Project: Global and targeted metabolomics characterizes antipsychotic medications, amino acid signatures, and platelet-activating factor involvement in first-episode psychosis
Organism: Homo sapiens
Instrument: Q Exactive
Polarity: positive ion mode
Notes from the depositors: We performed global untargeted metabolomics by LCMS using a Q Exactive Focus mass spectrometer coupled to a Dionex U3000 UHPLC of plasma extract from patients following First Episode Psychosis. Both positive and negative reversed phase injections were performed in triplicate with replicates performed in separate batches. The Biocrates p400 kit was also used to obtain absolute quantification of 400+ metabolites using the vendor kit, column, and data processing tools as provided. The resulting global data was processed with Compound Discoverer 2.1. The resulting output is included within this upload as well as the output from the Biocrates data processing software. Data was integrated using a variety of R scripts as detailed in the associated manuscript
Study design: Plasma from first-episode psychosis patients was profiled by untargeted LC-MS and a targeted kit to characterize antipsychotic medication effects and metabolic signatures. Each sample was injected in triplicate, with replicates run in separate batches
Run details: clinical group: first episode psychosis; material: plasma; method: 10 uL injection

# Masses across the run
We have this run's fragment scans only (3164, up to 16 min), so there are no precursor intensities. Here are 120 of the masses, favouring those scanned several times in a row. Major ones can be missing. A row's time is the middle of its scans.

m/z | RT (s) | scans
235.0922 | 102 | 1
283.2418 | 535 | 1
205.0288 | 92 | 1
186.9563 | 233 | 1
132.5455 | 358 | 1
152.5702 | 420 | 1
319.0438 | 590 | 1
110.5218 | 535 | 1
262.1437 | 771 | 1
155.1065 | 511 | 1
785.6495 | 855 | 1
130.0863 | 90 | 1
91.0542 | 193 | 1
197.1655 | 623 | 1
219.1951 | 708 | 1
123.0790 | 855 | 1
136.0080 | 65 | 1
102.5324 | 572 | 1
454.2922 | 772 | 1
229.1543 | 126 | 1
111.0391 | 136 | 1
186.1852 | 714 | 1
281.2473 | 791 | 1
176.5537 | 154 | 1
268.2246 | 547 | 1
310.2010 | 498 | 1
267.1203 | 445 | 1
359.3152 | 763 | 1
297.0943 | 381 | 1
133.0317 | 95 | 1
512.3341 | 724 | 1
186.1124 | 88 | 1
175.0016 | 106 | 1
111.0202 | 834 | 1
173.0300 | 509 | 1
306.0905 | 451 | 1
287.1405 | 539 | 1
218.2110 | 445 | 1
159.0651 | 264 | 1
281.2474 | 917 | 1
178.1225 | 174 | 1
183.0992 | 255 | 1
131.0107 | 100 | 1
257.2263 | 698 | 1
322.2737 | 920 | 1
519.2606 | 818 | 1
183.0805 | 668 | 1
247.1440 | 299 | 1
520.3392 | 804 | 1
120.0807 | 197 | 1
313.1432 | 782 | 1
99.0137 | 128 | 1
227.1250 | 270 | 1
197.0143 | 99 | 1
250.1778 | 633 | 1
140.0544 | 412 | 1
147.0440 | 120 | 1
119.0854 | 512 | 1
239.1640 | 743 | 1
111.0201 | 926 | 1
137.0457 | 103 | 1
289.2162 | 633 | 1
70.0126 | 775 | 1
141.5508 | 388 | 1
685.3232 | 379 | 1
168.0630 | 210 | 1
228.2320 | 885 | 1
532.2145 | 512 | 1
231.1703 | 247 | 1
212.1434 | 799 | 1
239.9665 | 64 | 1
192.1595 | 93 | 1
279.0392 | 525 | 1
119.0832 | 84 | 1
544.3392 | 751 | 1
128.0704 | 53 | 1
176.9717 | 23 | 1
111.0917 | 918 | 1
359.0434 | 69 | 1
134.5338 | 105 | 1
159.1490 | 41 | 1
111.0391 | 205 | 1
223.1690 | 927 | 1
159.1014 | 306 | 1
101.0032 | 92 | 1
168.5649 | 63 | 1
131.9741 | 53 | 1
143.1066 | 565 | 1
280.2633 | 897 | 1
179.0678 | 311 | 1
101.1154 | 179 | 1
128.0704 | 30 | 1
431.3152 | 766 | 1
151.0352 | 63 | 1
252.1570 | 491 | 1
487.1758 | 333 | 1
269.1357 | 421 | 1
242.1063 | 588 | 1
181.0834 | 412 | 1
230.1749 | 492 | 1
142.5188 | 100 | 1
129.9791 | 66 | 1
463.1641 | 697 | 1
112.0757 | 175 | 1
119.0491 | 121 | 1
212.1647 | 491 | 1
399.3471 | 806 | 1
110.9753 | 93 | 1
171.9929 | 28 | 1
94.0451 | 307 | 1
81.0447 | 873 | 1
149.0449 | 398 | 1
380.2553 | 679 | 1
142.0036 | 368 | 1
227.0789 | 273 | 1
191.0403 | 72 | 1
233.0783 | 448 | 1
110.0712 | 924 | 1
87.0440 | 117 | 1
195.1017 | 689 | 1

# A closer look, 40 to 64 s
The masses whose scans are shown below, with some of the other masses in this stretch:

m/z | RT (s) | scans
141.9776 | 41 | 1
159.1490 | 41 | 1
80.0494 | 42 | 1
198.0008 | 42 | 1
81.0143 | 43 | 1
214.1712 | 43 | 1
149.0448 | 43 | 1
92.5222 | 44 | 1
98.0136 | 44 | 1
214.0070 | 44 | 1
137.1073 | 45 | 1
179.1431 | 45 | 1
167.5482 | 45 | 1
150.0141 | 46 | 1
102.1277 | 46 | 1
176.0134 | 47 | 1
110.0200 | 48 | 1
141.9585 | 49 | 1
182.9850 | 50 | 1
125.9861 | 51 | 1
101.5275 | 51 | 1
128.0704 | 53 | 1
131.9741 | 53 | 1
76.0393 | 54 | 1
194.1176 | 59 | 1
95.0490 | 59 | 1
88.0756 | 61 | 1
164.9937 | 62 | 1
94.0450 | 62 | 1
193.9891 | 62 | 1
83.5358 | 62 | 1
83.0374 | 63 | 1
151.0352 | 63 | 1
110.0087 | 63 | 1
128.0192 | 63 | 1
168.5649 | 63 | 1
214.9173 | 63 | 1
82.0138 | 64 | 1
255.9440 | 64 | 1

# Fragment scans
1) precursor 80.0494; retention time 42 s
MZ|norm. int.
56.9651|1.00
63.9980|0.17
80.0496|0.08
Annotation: Composition C5H6N+; not identified further. Possibly formed in the source. Some main peaks are unassigned, so the spectrum may be mixed.

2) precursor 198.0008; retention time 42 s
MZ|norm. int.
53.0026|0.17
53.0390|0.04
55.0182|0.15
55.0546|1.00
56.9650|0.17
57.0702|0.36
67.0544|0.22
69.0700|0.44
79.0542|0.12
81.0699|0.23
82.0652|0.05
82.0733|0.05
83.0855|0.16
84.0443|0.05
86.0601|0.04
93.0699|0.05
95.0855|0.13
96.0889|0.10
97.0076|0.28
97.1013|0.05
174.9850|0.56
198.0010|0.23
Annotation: No confident formula. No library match.

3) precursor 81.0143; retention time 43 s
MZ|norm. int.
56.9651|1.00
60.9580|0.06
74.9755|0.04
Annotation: Reads as inorganic or metal-containing ion. (p = 0.80)

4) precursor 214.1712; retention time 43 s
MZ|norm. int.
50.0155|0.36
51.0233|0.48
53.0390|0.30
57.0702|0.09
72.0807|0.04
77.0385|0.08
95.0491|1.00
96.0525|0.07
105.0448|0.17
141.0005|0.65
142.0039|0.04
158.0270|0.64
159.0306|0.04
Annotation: No confident formula. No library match.

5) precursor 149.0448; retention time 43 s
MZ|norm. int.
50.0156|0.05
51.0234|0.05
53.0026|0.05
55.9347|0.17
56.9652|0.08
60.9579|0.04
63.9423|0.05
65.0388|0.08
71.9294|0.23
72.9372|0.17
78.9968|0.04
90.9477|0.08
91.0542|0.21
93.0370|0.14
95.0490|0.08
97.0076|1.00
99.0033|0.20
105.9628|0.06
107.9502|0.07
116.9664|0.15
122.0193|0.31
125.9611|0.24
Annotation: No confident formula. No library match.

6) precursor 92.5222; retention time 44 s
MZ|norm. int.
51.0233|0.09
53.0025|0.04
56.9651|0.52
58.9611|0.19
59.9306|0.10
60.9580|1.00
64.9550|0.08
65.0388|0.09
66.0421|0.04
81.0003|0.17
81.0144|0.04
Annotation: No confident formula. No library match.

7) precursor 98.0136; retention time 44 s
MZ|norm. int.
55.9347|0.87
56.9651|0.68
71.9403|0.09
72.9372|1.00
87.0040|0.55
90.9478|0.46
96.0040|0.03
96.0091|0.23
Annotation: Reads as inorganic or metal-containing ion. (p = 0.80)

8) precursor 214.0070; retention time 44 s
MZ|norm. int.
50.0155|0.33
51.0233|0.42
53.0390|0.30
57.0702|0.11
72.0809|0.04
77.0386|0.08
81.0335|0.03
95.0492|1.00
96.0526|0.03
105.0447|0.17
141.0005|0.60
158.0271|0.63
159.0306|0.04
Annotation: No confident formula. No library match.

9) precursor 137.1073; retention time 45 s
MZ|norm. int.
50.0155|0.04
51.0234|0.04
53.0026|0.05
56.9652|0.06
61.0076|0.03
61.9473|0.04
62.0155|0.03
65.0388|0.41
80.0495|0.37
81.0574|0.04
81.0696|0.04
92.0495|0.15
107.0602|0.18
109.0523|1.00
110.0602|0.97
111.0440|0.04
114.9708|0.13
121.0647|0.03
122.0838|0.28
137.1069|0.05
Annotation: Ion C8H13N2+, likely [M+H]+ of C8H12N2; structure open. Some main peaks are unassigned, so the spectrum may be mixed.

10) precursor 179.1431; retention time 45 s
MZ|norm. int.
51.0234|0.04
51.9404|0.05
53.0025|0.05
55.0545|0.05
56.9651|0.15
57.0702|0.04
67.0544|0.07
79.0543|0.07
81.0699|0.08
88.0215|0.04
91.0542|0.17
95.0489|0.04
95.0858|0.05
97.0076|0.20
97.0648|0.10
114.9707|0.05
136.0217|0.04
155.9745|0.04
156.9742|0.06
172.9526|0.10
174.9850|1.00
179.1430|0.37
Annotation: Tentative composition C12H19O+. Some main peaks are unassigned, so the spectrum may be mixed.

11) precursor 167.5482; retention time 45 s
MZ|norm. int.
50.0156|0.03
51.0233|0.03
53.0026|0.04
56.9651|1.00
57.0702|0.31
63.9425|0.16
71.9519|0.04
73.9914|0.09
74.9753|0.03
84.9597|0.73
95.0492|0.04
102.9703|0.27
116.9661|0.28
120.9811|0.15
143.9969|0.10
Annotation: Reads as inorganic or metal-containing ion. (p = 0.80)

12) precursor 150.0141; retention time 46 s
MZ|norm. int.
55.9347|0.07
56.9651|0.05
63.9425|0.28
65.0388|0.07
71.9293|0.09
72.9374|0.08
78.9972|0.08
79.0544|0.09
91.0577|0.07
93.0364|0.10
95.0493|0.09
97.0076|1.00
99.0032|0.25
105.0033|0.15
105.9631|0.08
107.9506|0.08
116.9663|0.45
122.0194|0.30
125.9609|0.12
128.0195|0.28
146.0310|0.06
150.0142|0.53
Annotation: Precursor loses CO to 122.0194. No confident formula. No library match.

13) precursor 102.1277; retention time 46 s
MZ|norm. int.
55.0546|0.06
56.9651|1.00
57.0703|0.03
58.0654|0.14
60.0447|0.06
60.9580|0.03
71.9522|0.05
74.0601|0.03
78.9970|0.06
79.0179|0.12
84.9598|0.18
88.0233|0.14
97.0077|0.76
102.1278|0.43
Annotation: Tentative composition C6H16N+. Some main peaks are unassigned, so the spectrum may be mixed.

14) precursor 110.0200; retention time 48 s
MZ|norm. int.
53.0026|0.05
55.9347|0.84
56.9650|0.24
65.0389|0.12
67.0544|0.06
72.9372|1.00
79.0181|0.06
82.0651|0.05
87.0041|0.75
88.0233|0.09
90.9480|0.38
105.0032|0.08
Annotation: Reads as inorganic or metal-containing ion. (p = 0.80)

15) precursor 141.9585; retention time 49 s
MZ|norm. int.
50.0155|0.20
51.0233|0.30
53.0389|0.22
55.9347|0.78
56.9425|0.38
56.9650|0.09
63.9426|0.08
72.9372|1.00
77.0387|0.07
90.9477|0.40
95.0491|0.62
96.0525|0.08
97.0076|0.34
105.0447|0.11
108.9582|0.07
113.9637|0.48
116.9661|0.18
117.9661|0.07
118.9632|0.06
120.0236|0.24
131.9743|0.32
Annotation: Probably not a sample metabolite as such: iron adduct ion, FeC3H4NO2+. (p = 0.97)

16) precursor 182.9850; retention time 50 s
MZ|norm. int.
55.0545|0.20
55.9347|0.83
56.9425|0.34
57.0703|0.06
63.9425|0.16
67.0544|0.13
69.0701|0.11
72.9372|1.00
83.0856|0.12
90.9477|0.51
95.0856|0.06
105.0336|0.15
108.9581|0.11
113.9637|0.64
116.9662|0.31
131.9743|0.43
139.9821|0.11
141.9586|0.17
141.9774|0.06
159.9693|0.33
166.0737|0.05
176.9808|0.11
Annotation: Reads as inorganic or metal-containing ion. (p = 0.80)

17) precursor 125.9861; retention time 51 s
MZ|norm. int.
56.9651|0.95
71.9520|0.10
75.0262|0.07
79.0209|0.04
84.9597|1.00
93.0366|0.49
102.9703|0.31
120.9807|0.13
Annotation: Reads as inorganic or metal-containing ion. (p = 0.80)

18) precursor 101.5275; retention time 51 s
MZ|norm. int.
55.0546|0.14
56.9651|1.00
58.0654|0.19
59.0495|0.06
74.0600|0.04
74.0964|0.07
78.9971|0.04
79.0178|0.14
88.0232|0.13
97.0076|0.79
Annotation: No confident formula. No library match.

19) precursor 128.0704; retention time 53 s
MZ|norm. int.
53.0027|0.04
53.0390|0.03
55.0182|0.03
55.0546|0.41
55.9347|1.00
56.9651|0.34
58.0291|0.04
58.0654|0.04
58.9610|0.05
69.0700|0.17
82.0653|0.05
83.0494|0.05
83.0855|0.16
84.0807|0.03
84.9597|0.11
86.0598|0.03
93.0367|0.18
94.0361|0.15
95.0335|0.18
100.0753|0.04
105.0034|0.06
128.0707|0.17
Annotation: Tentative composition C6H10NO2+. The call may need more than this one scan. Some main peaks are unassigned, so the spectrum may be mixed.

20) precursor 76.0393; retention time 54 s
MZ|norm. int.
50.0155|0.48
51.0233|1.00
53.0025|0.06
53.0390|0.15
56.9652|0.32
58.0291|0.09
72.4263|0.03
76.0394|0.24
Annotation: Composition C2H6NO2+; not identified further. Some main peaks are unassigned, so the spectrum may be mixed.

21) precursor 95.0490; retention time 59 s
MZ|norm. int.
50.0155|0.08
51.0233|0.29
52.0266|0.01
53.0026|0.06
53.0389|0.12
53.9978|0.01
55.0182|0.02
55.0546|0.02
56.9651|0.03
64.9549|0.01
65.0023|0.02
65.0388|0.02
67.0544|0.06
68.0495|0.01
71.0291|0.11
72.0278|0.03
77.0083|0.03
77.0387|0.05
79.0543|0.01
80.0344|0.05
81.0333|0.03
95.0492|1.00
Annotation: Likely Phenol, Oc1ccccc1 (C6H6O, [M+H]+). (p = 0.75). Class: Phenols.
Chance of each structure for C6H6O [M+H]+: Phenol, Oc1ccccc1: 0.75; something else: 0.25
Peaks: 50.0155 C4H2+•; 51.0233 C4H3+ (C2H4O lost); 53.0026 C3HO+ (C3H6 lost); 53.0389 C4H5+ (C2H2O lost); 55.0182 C3H3O+ (C3H4 lost); 65.0023 C4HO+ (C2H6 lost); 65.0388 C5H5+ (CH2O lost); 67.0544 C5H7+ (CO lost); 77.0387 C6H5+ phenyl; 81.0333 C5H5O+ (CH2 lost); 95.0492 precursor

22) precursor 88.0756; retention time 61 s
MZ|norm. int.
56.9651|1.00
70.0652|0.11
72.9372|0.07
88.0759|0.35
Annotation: Ion C4H10NO+, likely [M+H]+ of C4H9NO; structure open. Some main peaks are unassigned, so the spectrum may be mixed.

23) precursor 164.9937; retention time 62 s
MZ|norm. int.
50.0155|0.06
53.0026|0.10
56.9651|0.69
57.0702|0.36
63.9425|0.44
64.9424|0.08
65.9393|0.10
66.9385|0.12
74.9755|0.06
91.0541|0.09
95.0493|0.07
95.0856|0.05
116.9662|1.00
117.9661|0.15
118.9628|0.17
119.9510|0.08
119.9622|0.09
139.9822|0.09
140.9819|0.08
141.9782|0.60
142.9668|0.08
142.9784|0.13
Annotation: Reads as inorganic or metal-containing ion. (p = 0.80)

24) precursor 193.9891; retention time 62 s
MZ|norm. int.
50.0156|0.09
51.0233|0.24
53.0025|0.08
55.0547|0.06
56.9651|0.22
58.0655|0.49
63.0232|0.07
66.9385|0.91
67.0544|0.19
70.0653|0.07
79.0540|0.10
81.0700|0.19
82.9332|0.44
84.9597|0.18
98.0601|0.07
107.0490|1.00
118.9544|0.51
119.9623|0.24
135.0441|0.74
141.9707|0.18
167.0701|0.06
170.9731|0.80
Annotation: Fragments with one fitting formula: 63.0232 C5H3+, 51.0233 C4H3+. No confident formula. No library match.

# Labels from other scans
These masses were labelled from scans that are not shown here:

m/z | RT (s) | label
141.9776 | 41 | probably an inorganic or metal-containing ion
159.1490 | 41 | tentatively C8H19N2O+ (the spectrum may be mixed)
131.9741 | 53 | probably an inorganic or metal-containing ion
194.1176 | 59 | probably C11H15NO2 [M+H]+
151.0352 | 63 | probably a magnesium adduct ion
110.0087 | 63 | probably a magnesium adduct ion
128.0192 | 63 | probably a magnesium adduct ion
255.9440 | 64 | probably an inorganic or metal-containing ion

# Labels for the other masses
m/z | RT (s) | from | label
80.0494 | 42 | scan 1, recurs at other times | probably C5H6N+ (the spectrum may be mixed) (perhaps background, or a peak's tail)
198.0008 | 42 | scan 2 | no label
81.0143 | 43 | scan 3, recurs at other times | probably an inorganic or metal-containing ion (perhaps background, or a peak's tail)
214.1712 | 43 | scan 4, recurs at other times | no label (perhaps background, or a peak's tail)
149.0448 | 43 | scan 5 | no label
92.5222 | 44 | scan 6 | no label
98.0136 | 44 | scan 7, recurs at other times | probably an inorganic or metal-containing ion (perhaps background, or a peak's tail)
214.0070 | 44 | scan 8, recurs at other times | no label (perhaps background, or a peak's tail)
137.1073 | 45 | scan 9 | probably C8H12N2 [M+H]+ (the spectrum may be mixed)
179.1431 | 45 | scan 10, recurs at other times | tentatively C12H19O+ (the spectrum may be mixed) (perhaps background, or a peak's tail)
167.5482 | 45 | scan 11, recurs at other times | probably an inorganic or metal-containing ion (perhaps background, or a peak's tail)
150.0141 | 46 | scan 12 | no label
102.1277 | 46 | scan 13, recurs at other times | tentatively C6H16N+ (the spectrum may be mixed) (perhaps background, or a peak's tail)
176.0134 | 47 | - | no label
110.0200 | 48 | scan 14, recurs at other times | probably an inorganic or metal-containing ion (perhaps background, or a peak's tail)
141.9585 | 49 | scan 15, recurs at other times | probably an iron adduct ion (perhaps background, or a peak's tail)
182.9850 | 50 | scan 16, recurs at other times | probably an inorganic or metal-containing ion (perhaps background, or a peak's tail)
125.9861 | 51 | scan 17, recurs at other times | probably an inorganic or metal-containing ion (perhaps background, or a peak's tail)
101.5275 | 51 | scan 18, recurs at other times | no label (perhaps background, or a peak's tail)
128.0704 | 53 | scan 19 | tentatively C6H10NO2+ (the spectrum may be mixed)
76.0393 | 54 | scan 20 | probably C2H6NO2+ (the spectrum may be mixed)
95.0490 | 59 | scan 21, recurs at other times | likely Phenol, C6H6O [M+H]+ (perhaps background, or a peak's tail)
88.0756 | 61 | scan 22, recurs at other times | probably C4H9NO [M+H]+ (the spectrum may be mixed) (perhaps background, or a peak's tail)
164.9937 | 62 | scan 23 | probably an inorganic or metal-containing ion
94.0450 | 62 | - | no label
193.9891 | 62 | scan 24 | no label
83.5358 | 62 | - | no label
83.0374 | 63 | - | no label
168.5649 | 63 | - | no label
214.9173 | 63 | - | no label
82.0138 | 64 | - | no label